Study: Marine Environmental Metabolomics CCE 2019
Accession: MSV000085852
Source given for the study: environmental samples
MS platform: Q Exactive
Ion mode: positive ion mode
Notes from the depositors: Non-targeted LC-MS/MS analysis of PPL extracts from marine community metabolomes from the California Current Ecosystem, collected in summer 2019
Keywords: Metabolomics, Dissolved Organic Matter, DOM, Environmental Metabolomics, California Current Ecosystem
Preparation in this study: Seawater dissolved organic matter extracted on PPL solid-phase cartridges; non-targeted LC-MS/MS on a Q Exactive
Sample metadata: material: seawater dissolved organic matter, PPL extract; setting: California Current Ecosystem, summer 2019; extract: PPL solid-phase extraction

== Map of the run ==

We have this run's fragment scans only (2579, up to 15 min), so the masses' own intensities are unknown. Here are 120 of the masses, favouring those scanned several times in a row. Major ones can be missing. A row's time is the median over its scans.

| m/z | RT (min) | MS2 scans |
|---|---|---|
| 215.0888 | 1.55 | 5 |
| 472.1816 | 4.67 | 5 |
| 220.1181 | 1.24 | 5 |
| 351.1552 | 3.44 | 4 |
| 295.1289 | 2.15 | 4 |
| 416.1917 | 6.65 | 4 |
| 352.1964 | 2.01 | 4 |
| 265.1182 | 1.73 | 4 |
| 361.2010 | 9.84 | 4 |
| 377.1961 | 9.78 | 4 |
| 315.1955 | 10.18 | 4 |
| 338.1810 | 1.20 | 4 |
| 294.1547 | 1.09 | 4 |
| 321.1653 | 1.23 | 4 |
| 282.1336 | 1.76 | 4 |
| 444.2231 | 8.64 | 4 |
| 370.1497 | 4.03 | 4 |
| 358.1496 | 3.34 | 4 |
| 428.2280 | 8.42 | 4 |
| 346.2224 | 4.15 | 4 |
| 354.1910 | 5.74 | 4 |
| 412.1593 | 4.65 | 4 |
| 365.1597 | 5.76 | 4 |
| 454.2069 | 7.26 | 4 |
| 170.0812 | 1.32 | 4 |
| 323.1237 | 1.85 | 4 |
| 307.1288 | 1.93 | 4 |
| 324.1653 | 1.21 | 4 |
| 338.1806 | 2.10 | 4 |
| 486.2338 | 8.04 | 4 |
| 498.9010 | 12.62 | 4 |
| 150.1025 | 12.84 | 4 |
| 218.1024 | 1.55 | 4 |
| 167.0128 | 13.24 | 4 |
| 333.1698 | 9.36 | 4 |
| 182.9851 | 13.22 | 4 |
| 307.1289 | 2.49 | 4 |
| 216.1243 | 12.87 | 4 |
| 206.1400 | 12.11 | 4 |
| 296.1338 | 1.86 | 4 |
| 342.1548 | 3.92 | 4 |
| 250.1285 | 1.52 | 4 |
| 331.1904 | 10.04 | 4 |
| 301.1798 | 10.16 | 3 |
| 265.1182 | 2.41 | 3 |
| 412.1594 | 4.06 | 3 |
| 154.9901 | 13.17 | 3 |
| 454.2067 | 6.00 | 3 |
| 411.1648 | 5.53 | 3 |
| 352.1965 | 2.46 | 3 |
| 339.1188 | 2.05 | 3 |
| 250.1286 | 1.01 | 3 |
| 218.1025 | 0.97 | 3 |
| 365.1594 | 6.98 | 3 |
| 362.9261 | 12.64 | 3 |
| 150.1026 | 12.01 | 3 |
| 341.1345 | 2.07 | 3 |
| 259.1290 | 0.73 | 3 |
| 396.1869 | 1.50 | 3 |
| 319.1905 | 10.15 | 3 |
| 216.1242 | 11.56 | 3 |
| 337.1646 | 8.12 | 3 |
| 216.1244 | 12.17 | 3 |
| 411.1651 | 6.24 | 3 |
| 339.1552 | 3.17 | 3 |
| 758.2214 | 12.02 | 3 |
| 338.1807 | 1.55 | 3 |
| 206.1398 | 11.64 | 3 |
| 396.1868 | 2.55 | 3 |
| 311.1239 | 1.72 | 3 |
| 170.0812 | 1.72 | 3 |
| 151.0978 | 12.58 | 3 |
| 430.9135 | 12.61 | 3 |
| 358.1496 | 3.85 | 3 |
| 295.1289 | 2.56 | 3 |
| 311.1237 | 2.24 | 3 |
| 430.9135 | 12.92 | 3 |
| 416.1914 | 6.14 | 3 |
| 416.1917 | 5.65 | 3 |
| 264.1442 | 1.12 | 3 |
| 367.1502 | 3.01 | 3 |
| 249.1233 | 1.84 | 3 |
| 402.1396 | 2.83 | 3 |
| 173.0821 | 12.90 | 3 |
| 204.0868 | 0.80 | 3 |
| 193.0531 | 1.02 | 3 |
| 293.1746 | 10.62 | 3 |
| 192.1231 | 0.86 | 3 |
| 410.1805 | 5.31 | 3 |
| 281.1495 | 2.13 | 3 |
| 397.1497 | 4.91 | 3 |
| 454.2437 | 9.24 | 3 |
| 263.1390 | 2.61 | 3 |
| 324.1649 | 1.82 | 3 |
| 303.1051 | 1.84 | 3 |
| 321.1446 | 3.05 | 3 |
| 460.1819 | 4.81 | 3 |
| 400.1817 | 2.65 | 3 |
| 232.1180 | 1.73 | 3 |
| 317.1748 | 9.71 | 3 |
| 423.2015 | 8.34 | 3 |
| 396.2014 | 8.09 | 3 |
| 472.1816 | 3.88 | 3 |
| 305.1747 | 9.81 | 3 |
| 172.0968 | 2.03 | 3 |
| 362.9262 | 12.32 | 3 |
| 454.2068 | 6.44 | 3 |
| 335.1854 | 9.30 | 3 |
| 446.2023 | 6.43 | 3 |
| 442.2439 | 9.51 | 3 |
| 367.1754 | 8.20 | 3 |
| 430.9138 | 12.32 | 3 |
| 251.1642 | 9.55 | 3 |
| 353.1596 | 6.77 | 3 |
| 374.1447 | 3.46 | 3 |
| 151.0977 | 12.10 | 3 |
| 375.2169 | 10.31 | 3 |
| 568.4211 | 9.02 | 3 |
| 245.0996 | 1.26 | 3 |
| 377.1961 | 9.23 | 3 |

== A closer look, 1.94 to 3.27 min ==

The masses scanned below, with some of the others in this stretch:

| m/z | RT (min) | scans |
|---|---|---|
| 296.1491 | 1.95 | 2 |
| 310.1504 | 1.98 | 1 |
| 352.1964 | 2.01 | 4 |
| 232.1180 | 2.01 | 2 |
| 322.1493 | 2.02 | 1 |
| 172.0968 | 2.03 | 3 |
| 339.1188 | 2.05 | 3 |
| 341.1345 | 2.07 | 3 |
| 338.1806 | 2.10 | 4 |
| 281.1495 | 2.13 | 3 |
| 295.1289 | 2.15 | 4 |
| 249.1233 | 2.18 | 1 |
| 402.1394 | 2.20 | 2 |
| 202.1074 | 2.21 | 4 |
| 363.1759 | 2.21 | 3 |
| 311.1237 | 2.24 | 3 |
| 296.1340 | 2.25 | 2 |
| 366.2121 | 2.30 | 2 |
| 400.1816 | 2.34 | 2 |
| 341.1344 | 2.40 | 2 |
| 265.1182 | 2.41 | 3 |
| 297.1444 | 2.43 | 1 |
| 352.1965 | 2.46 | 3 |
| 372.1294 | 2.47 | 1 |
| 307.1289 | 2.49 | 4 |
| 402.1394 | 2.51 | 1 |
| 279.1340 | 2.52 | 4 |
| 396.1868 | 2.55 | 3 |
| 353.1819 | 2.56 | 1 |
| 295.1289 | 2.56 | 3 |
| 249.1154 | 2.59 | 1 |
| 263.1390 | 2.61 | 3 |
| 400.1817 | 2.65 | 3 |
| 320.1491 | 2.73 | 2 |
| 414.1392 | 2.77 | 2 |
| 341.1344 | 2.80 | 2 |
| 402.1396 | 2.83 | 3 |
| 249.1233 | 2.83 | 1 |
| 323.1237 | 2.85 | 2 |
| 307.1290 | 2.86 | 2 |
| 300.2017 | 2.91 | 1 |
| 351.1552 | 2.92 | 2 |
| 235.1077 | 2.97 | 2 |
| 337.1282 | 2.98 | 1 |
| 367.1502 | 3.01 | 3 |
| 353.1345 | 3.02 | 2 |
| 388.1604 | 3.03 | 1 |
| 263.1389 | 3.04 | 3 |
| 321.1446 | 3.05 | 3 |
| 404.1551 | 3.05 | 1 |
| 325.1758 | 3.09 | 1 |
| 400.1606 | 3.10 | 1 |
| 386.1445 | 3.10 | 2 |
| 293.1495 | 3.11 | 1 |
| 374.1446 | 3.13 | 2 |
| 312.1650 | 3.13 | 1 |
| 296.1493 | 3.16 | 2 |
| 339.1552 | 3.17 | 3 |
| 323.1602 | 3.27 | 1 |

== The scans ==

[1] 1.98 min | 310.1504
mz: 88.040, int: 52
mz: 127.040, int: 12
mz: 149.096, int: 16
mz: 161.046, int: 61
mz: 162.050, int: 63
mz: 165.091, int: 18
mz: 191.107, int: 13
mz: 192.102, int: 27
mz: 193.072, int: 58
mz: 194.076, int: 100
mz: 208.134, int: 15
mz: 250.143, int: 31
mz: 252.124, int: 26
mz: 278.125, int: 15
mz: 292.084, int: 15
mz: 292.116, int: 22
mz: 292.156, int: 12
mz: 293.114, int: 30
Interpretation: Precursor loses CH4O to 278.125. Fragments with one fitting formula: 88.040 C3H6NO2+. No confident formula. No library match.

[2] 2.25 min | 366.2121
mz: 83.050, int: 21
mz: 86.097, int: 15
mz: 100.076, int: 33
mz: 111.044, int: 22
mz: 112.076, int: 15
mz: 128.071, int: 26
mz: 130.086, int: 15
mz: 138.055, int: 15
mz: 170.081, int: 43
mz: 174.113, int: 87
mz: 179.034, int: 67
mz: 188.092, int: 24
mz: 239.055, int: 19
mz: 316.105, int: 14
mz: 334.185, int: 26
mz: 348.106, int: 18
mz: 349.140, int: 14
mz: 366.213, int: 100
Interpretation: Likely formula C16H31NO8 ([M+H]+, ion C16H32NO8+).
Annotated peaks: 366.213: C16H32NO8+ (precursor); 188.092: C8H14NO4+ loss of C8H18O4; 179.034: C9H7O4+; 174.113: C8H16NO3+ loss of C8H16O5; 170.081: C8H12NO3+; 138.055: C7H8NO2+; 130.086: C6H12NO2+; 128.071: C6H10NO2+; 112.076: C6H10NO+; 111.044: C6H7O2+; 100.076: C5H10NO+; 86.097: C5H12N+; 83.050: C5H7O+

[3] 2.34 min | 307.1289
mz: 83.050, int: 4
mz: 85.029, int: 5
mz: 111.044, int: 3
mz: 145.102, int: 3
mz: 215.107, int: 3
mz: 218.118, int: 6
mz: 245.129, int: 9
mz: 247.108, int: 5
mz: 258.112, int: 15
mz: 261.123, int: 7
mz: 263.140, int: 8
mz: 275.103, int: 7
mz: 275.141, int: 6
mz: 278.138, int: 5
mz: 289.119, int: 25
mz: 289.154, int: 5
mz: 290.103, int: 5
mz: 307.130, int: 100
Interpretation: Composition C15H19N2O5+; not identified further.
Annotated peaks: 307.130: C15H19N2O5+ (precursor); 290.103: C15H16NO5+ loss of NH3; 289.119: C15H17N2O4+ loss of H2O; 275.103: C14H15N2O4+ loss of CH4O; 263.140: C14H19N2O3+ loss of CO2; 247.108: C13H15N2O3+ loss of C2H4O2; 245.129: C14H17N2O2+ loss of CH2O3; 218.118: C13H16NO2+ loss of C2H3NO3; 215.107: C14H15O2+ loss of CH4N2O3; 111.044: C6H7O2+ loss of C9H12N2O3; 85.029: C4H5O2+; 83.050: C5H7O+

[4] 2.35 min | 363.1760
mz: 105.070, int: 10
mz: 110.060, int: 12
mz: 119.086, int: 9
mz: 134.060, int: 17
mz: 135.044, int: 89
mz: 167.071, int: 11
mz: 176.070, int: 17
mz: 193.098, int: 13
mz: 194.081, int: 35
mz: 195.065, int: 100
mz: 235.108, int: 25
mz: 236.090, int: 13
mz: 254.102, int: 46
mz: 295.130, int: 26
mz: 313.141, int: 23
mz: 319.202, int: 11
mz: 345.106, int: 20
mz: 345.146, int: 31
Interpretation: Likely formula C15H26N2O8 ([M+H]+, ion C15H27N2O8+). Class: Organooxygen compounds.
Annotated peaks: 313.141: C14H21N2O6+; 295.130: C14H19N2O5+; 254.102: C12H16NO5+; 235.108: C12H15N2O3+; 195.065: C10H11O4+; 194.081: C10H12NO3+; 193.098: C10H13N2O2+; 176.070: C10H10NO2+; 167.071: C9H11O3+ loss of C6H16N2O5; 135.044: C8H7O2+; 134.060: C8H8NO+; 119.086: C9H11+; 110.060: C6H8NO+; 105.070: C8H9+
Candidates for C15H26N2O8 [M+H]+, with the chance of each: COC(=O)C1(OC)CC(O)C(NC(C)=O)C(C(NC(C)=O)C(C)O)O1 (in silico) 14%; something else 86%

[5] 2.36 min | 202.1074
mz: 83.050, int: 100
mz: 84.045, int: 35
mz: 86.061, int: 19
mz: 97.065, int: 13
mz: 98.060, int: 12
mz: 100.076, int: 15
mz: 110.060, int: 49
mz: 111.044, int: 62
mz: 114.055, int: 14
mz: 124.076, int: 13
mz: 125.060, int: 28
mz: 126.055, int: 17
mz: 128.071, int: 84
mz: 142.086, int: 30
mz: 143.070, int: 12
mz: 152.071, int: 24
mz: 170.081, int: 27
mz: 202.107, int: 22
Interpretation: Composition C9H16NO4+; not identified further.
Annotated peaks: 202.107: C9H16NO4+ (precursor); 170.081: C8H12NO3+ loss of CH4O; 152.071: C8H10NO2+; 143.070: C7H11O3+ loss of C2H5NO; 142.086: C7H12NO2+ loss of C2H4O2; 128.071: C6H10NO2+ loss of C3H6O2; 126.055: C6H8NO2+ loss of C3H8O2; 125.060: C7H9O2+ loss of C2H7NO2; 124.076: C7H10NO+ loss of C2H6O3; 114.055: C5H8NO2+ loss of C4H8O2; 111.044: C6H7O2+ loss of C3H9NO2; 110.060: C6H8NO+ loss of C3H8O3; 100.076: C5H10NO+ loss of C4H6O3; 98.060: C5H8NO+ loss of C4H8O3; 97.065: C6H9O+ loss of C3H7NO3; 86.061: C4H8NO+ loss of C5H8O3; 84.045: C4H6NO+ loss of C5H10O3; 83.050: C5H7O+ loss of C4H9NO3

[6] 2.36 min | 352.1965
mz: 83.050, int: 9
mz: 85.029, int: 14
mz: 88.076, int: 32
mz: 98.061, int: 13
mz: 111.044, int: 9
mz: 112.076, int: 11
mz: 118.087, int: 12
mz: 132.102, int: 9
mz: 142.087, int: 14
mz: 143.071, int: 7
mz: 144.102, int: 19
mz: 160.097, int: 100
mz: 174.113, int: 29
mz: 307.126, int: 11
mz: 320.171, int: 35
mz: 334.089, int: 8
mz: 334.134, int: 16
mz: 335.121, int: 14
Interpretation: Likely formula C15H29NO8 ([M+H]+, ion C15H30NO8+).
Annotated peaks: 320.171: C14H26NO7+ loss of CH4O; 174.113: C8H16NO3+ loss of C7H14O5; 160.097: C7H14NO3+ loss of C8H16O5; 144.102: C7H14NO2+; 143.071: C7H11O3+; 142.087: C7H12NO2+; 132.102: C6H14NO2+; 118.087: C5H12NO2+; 112.076: C6H10NO+; 111.044: C6H7O2+; 98.061: C5H8NO+; 88.076: C4H10NO+; 85.029: C4H5O2+; 83.050: C5H7O+

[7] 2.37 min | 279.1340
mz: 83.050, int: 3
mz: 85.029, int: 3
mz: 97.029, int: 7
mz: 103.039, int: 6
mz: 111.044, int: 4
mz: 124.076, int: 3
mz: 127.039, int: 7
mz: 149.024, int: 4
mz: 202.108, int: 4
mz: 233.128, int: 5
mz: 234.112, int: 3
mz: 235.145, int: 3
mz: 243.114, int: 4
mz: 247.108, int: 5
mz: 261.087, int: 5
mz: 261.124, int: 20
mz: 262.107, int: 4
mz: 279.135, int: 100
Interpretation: Tentative composition C14H19N2O4+.
Annotated peaks: 279.135: C14H19N2O4+ (precursor); 261.124: C14H17N2O3+ loss of H2O; 247.108: C13H15N2O3+ loss of CH4O; 243.114: C14H15N2O2+ loss of 2 H2O; 235.145: C13H19N2O2+ loss of CO2; 234.112: C13H16NO3+ loss of CH3NO; 233.128: C13H17N2O2+ loss of CH2O2; 202.108: C9H16NO4+ loss of C5H3N; 149.024: C8H5O3+ loss of C6H14N2O; 127.039: C6H7O3+ loss of C8H12N2O; 124.076: C7H10NO+ loss of C7H9NO3; 111.044: C6H7O2+ loss of C8H12N2O2; 103.039: C4H7O3+ loss of C10H12N2O; 97.029: C5H5O2+ loss of C9H14N2O2; 85.029: C4H5O2+ loss of C10H14N2O2; 83.050: C5H7O+ loss of C9H12N2O3

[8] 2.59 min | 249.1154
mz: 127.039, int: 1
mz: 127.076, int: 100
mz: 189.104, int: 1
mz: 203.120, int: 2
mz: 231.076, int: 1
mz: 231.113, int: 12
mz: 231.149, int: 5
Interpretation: Fragments with one fitting formula: 127.076 C7H11O2+. Tentative formulas, best first: C11H21O4S+ 0.51. The first would be C11H20O4S as [M+H]+. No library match.

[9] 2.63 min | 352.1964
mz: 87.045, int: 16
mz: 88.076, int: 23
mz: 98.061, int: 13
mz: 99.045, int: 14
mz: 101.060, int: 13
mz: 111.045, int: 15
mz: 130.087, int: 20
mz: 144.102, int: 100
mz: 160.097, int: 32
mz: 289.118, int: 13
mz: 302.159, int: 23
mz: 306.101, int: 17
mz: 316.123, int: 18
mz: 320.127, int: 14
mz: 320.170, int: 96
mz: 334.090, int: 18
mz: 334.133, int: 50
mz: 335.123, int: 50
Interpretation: Likely formula C15H29NO8 ([M+H]+, ion C15H30NO8+).

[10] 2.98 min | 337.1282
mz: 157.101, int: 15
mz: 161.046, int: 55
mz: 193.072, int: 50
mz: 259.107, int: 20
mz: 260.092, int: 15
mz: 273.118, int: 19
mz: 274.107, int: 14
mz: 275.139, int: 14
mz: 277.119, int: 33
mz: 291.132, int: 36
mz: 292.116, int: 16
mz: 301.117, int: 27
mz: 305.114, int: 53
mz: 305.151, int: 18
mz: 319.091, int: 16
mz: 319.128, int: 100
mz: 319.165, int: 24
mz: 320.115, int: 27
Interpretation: Tentative composition C17H21O7+. The call may need more than this one scan.

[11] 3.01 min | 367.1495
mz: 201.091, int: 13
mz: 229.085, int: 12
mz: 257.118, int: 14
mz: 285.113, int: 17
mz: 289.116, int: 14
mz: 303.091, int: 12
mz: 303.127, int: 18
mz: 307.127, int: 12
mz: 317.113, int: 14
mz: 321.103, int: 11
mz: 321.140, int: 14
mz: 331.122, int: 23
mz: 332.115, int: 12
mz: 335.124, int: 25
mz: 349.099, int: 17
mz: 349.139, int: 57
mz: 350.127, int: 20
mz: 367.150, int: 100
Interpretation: Composition C17H23N2O7+; not identified further. This scan alone may not settle the call.

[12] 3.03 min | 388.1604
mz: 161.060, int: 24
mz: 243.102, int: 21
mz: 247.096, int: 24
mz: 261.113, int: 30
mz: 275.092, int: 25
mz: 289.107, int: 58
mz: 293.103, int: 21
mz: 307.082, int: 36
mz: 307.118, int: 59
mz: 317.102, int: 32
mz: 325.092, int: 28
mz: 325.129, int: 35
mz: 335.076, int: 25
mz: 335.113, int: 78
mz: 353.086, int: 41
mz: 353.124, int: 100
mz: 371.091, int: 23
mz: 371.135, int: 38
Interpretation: Likely formula C17H22O9 ([M+NH4]+, ion C17H26NO9+).
Annotated peaks: 371.135: C17H23O9+ loss of NH3; 353.124: C17H21O8+ loss of H2O + NH3; 335.113: C17H19O7+ loss of 2 H2O + NH3; 325.129: C16H21O7+ loss of CH5NO2; 325.092: C15H17O8+; 317.102: C17H17O6+; 307.118: C16H19O6+; 307.082: C15H15O7+; 293.103: C15H17O6+; 289.107: C16H17O5+; 275.092: C15H15O5+; 261.113: C15H17O4+; 243.102: C15H15O3+; 161.060: C10H9O2+

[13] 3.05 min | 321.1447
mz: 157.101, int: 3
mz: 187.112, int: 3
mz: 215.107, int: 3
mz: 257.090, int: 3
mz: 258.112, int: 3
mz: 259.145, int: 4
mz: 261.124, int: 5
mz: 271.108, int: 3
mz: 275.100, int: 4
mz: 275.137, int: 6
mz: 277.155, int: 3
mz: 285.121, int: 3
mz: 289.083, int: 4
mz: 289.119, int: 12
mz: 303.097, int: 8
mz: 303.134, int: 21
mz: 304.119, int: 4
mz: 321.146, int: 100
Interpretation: Composition C16H21N2O5+; not identified further.
Annotated peaks: 321.146: C16H21N2O5+ (precursor); 304.119: C16H18NO5+ loss of NH3; 303.134: C16H19N2O4+ loss of H2O; 289.119: C15H17N2O4+ loss of CH4O; 277.155: C15H21N2O3+ loss of CO2; 271.108: C15H15N2O3+; 261.124: C14H17N2O3+ loss of C2H4O2; 259.145: C15H19N2O2+ loss of CH2O3; 215.107: C14H15O2+ loss of C2H6N2O3; 187.112: C13H15O+ loss of C3H6N2O4; 157.101: C12H13+ loss of C4H8N2O5

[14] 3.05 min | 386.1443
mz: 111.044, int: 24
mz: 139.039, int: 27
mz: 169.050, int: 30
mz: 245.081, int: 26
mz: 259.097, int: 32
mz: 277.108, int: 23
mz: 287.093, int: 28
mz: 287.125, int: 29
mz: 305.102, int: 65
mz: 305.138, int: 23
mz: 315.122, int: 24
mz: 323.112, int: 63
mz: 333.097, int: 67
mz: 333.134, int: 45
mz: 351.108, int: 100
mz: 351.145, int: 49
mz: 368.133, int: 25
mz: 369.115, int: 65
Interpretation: Likely formula C17H20O9 ([M+NH4]+, ion C17H24NO9+).
Annotated peaks: 351.108: C17H19O8+ loss of H2O + NH3; 305.102: C16H17O6+; 287.093: C16H15O5+; 277.108: C15H17O5+ loss of C2H7NO4; 259.097: C15H15O4+; 245.081: C14H13O4+; 169.050: C8H9O4+; 139.039: C7H7O3+; 111.044: C6H7O2+

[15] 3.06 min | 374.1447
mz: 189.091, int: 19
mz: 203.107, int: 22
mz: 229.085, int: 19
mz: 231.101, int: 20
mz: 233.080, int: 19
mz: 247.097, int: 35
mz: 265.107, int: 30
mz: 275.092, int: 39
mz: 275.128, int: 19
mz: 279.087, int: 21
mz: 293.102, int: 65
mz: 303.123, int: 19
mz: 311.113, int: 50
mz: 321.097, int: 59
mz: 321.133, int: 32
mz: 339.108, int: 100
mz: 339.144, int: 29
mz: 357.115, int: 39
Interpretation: Likely formula C16H20O9 ([M+NH4]+, ion C16H24NO9+).
Annotated peaks: 339.108: C16H19O8+ loss of H2O + NH3; 321.097: C16H17O7+ loss of 2 H2O + NH3; 311.113: C15H19O7+ loss of CH5NO2; 293.102: C15H17O6+; 279.087: C14H15O6+; 275.092: C15H15O5+; 265.107: C14H17O5+ loss of C2H7NO4; 247.097: C14H15O4+; 231.101: C14H15O3+; 203.107: C13H15O2+ loss of C3H9NO7; 189.091: C12H13O2+ loss of C4H11NO7

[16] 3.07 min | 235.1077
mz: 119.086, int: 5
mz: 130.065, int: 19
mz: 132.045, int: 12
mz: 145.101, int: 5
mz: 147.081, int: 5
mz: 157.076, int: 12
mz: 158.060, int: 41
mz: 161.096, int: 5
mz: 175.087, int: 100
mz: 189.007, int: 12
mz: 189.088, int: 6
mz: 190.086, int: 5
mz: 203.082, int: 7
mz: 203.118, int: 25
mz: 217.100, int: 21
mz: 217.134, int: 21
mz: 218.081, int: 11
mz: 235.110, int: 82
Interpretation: Likely formula C12H14N2O3 ([M+H]+, ion C12H15N2O3+).
Annotated peaks: 235.110: C12H15N2O3+ (precursor); 218.081: C12H12NO3+ loss of NH3; 203.082: C11H11N2O2+ loss of CH4O; 190.086: C11H12NO2+ loss of CH3NO; 175.087: C10H11N2O+ loss of C2H4O2; 161.096: C11H13O+ loss of CH2N2O2; 158.060: C10H8NO+ loss of C2H7NO2; 157.076: C10H9N2+ loss of C2H6O3; 147.081: C10H11O+ loss of C2H4N2O2; 132.045: C8H6NO+ loss of C4H9NO2; 130.065: C9H8N+ loss of C3H7NO3; 119.086: C9H11+ loss of C3H4N2O3
Candidates for C12H14N2O3 [M+H]+, with the chance of each: COC(=O)C(N)CC1C(=O)Nc2ccccc21 (in silico) 15%; COC(=O)CC1c2ccccc2NC(=O)C1N 5%; COC(=O)C1CC2c3ccccc3NOC2N1 5%; COC(=O)C1CC2(O)c3ccccc3NC2N1 5%; something else 70%

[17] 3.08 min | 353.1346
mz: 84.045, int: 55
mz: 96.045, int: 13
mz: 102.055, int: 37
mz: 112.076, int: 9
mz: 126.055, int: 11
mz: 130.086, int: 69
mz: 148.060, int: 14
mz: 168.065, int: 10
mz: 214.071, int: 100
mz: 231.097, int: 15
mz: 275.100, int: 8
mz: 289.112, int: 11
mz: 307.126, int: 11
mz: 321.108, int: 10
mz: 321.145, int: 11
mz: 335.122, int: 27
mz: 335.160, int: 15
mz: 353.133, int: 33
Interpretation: Likely formula C16H20N2O7 ([M+H]+, ion C16H21N2O7+).
Annotated peaks: 353.133: C16H21N2O7+ (precursor); 321.108: C15H17N2O6+ loss of CH4O; 231.097: C9H15N2O5+ loss of C7H6O2; 214.071: C9H12NO5+ loss of C7H9NO2; 168.065: C8H10NO3+ loss of C8H11NO4; 148.060: C5H10NO4+; 130.086: C6H12NO2+; 126.055: C6H8NO2+; 112.076: C6H10NO+; 102.055: C4H8NO2+; 96.045: C5H6NO+; 84.045: C4H6NO+

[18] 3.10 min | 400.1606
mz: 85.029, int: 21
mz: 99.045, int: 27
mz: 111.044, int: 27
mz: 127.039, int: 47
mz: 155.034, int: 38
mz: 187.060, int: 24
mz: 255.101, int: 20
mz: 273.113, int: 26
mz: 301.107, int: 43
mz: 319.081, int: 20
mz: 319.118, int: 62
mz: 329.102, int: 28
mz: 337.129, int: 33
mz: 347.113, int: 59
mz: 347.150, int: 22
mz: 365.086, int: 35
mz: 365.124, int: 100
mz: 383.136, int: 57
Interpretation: Likely formula C18H22O9 ([M+NH4]+, ion C18H26NO9+).
Annotated peaks: 383.136: C18H23O9+ loss of NH3; 365.124: C18H21O8+ loss of H2O + NH3; 347.113: C18H19O7+ loss of 2 H2O + NH3; 337.129: C17H21O7+ loss of CH5NO2; 329.102: C18H17O6+; 319.118: C17H19O6+; 319.081: C16H15O7+; 273.113: C16H17O4+; 187.060: C8H11O5+; 155.034: C7H7O4+; 127.039: C6H7O3+; 111.044: C6H7O2+; 99.045: C5H7O2+; 85.029: C4H5O2+

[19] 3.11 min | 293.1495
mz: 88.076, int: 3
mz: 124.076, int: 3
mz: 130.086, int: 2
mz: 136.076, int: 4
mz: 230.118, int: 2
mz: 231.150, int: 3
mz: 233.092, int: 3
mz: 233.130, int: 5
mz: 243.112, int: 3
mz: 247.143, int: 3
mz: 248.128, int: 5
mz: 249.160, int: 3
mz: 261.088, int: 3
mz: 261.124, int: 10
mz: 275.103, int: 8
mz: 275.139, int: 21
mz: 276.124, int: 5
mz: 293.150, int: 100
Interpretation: Composition C15H21N2O4+; not identified further.
Annotated peaks: 293.150: C15H21N2O4+ (precursor); 276.124: C15H18NO4+ loss of NH3; 275.139: C15H19N2O3+ loss of H2O; 261.124: C14H17N2O3+ loss of CH4O; 249.160: C14H21N2O2+ loss of CO2; 233.092: C12H13N2O3+ loss of C3H8O; 231.150: C14H19N2O+ loss of CH2O3; 230.118: C14H16NO2+ loss of CH5NO2; 136.076: C8H10NO+ loss of C7H11NO3; 130.086: C6H12NO2+ loss of C9H9NO2; 124.076: C7H10NO+ loss of C8H11NO3; 88.076: C4H10NO+

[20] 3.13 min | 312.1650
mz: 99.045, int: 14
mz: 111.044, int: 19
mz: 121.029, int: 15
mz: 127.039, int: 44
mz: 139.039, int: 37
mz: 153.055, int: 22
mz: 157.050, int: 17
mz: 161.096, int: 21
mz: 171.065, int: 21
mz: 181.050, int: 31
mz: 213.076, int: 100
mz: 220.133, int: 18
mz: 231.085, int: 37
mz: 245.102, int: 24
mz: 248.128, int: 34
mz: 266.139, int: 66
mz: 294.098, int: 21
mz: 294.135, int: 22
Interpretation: Tentative composition C12H26NO8+.
Annotated peaks: 245.102: C11H17O6+; 213.076: C10H13O5+; 181.050: C9H9O4+; 171.065: C8H11O4+; 161.096: C11H13O+; 157.050: C7H9O4+; 153.055: C8H9O3+; 139.039: C7H7O3+; 127.039: C6H7O3+; 121.029: C7H5O2+; 111.044: C6H7O2+; 99.045: C5H7O2+

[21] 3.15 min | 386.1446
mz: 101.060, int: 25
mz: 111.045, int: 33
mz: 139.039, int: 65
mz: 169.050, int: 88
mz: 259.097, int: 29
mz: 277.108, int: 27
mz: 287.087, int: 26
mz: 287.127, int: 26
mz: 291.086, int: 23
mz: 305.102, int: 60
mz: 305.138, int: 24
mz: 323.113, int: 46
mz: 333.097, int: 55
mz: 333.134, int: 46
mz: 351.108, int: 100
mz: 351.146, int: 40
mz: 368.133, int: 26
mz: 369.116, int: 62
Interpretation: Likely formula C17H20O9 ([M+NH4]+, ion C17H24NO9+).
Annotated peaks: 351.108: C17H19O8+ loss of H2O + NH3; 333.097: C17H17O7+ loss of 2 H2O + NH3; 323.113: C16H19O7+ loss of CH5NO2; 305.102: C16H17O6+; 291.086: C15H15O6+; 277.108: C15H17O5+ loss of C2H7NO4; 259.097: C15H15O4+; 169.050: C8H9O4+; 139.039: C7H7O3+; 111.045: C6H7O2+; 101.060: C5H9O2+

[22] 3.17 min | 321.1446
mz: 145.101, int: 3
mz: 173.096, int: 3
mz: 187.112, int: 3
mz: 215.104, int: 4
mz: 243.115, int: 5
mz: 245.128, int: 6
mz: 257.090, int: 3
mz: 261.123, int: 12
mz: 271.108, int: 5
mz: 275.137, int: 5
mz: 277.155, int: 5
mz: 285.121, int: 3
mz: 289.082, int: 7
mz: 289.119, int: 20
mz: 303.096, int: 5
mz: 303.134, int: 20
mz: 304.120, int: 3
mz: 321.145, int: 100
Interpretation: Composition C16H21N2O5+; not identified further.
Annotated peaks: 321.145: C16H21N2O5+ (precursor); 304.120: C16H18NO5+ loss of NH3; 303.134: C16H19N2O4+ loss of H2O; 289.119: C15H17N2O4+ loss of CH4O; 277.155: C15H21N2O3+ loss of CO2; 271.108: C15H15N2O3+; 261.123: C14H17N2O3+ loss of C2H4O2; 245.128: C14H17N2O2+ loss of C2H4O3; 187.112: C13H15O+ loss of C3H6N2O4

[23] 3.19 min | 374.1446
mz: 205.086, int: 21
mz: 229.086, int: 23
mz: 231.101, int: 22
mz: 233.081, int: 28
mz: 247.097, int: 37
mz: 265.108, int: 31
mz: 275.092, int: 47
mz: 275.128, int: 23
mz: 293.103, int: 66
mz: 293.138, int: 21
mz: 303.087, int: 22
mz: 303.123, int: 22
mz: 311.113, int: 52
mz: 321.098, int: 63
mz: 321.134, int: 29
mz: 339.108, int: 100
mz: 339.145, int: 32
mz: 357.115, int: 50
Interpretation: Likely formula C16H20O9 ([M+NH4]+, ion C16H24NO9+).
Annotated peaks: 339.108: C16H19O8+ loss of H2O + NH3; 321.098: C16H17O7+ loss of 2 H2O + NH3; 311.113: C15H19O7+ loss of CH5NO2; 303.087: C16H15O6+; 293.103: C15H17O6+; 275.092: C15H15O5+; 265.108: C14H17O5+ loss of C2H7NO4; 247.097: C14H15O4+; 233.081: C13H13O4+; 229.086: C14H13O3+; 205.086: C12H13O3+ loss of C4H11NO6

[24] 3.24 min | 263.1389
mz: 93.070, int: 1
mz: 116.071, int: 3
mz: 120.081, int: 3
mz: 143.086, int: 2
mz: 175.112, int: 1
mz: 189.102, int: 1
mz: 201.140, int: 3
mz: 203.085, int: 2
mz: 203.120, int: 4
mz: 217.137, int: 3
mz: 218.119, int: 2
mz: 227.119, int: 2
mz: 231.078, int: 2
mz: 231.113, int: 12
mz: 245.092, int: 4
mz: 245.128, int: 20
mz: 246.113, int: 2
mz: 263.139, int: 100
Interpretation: Composition C14H19N2O3+; not identified further.
Annotated peaks: 263.139: C14H19N2O3+ (precursor); 246.113: C14H16NO3+ loss of NH3; 245.128: C14H17N2O2+ loss of H2O; 231.113: C13H15N2O2+ loss of CH4O; 227.119: C14H15N2O+ loss of 2 H2O; 201.140: C13H17N2+ loss of CH2O3; 189.102: C11H13N2O+ loss of C3H6O2; 175.112: C12H15O+ loss of C2H4N2O2; 143.086: C11H11+ loss of C3H8N2O3; 120.081: C8H10N+ loss of C6H9NO3; 116.071: C5H10NO2+ loss of C9H9NO; 93.070: C7H9+ loss of C7H10N2O3

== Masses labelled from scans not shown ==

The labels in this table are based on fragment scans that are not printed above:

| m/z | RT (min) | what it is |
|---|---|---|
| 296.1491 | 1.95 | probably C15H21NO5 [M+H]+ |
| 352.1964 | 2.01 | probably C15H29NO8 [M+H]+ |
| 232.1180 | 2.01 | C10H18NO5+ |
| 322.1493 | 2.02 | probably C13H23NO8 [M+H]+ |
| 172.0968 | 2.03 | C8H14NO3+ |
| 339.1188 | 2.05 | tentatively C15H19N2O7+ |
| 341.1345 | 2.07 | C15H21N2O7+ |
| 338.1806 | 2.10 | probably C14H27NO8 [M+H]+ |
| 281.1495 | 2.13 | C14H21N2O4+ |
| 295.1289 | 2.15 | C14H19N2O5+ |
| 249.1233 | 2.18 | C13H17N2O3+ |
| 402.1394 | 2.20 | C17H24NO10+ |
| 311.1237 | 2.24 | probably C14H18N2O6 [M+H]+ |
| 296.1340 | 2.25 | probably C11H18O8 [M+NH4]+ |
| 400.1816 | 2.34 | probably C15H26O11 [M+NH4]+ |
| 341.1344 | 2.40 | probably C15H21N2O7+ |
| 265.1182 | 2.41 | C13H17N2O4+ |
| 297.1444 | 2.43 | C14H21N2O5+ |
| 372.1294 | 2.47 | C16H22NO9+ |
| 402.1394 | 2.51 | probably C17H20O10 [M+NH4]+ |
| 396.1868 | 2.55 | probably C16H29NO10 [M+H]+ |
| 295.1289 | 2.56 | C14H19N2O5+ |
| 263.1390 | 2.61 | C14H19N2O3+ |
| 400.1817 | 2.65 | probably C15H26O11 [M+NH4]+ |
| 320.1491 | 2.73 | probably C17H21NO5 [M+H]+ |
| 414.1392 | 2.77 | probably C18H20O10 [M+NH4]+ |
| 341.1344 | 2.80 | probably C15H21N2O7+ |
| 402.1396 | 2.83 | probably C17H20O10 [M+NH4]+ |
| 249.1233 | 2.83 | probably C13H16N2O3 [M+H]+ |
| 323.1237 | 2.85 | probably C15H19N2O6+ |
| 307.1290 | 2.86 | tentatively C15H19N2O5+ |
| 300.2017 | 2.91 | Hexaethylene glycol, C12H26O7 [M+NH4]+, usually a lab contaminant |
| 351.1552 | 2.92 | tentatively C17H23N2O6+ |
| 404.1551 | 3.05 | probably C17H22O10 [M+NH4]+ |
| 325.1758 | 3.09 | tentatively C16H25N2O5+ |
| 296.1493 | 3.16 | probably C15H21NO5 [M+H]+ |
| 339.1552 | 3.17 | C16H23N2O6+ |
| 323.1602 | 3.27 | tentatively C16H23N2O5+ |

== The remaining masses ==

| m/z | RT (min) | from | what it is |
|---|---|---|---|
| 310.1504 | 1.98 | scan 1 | unassigned |
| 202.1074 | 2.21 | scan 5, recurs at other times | C9H16NO4+ (perhaps background, or a peak's tail) |
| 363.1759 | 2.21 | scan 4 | probably C15H26N2O8 [M+H]+ |
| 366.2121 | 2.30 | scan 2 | probably C16H31NO8 [M+H]+ |
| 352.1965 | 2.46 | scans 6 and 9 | probably C15H29NO8 [M+H]+ |
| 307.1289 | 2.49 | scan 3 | C15H19N2O5+ |
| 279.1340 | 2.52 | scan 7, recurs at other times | tentatively C14H19N2O4+ (perhaps background, or a peak's tail) |
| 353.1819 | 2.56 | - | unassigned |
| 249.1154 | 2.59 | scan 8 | unassigned |
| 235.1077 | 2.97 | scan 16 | probably C12H14N2O3 [M+H]+ |
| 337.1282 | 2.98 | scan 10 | tentatively C17H21O7+ |
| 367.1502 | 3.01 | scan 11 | probably C17H23N2O7+ |
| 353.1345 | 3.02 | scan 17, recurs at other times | probably C16H20N2O7 [M+H]+ (perhaps background, or a peak's tail) |
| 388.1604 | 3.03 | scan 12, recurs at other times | probably C17H22O9 [M+NH4]+ (perhaps background, or a peak's tail) |
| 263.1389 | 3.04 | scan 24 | C14H19N2O3+ |
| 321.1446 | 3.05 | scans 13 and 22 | C16H21N2O5+ |
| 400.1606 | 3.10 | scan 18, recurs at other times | probably C18H22O9 [M+NH4]+ (perhaps background, or a peak's tail) |
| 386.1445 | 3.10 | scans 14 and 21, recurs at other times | probably C17H20O9 [M+NH4]+ (perhaps background, or a peak's tail) |
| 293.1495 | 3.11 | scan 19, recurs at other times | C15H21N2O4+ (perhaps background, or a peak's tail) |
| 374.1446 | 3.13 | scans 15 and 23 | probably C16H20O9 [M+NH4]+ |
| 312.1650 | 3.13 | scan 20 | tentatively C12H26NO8+ |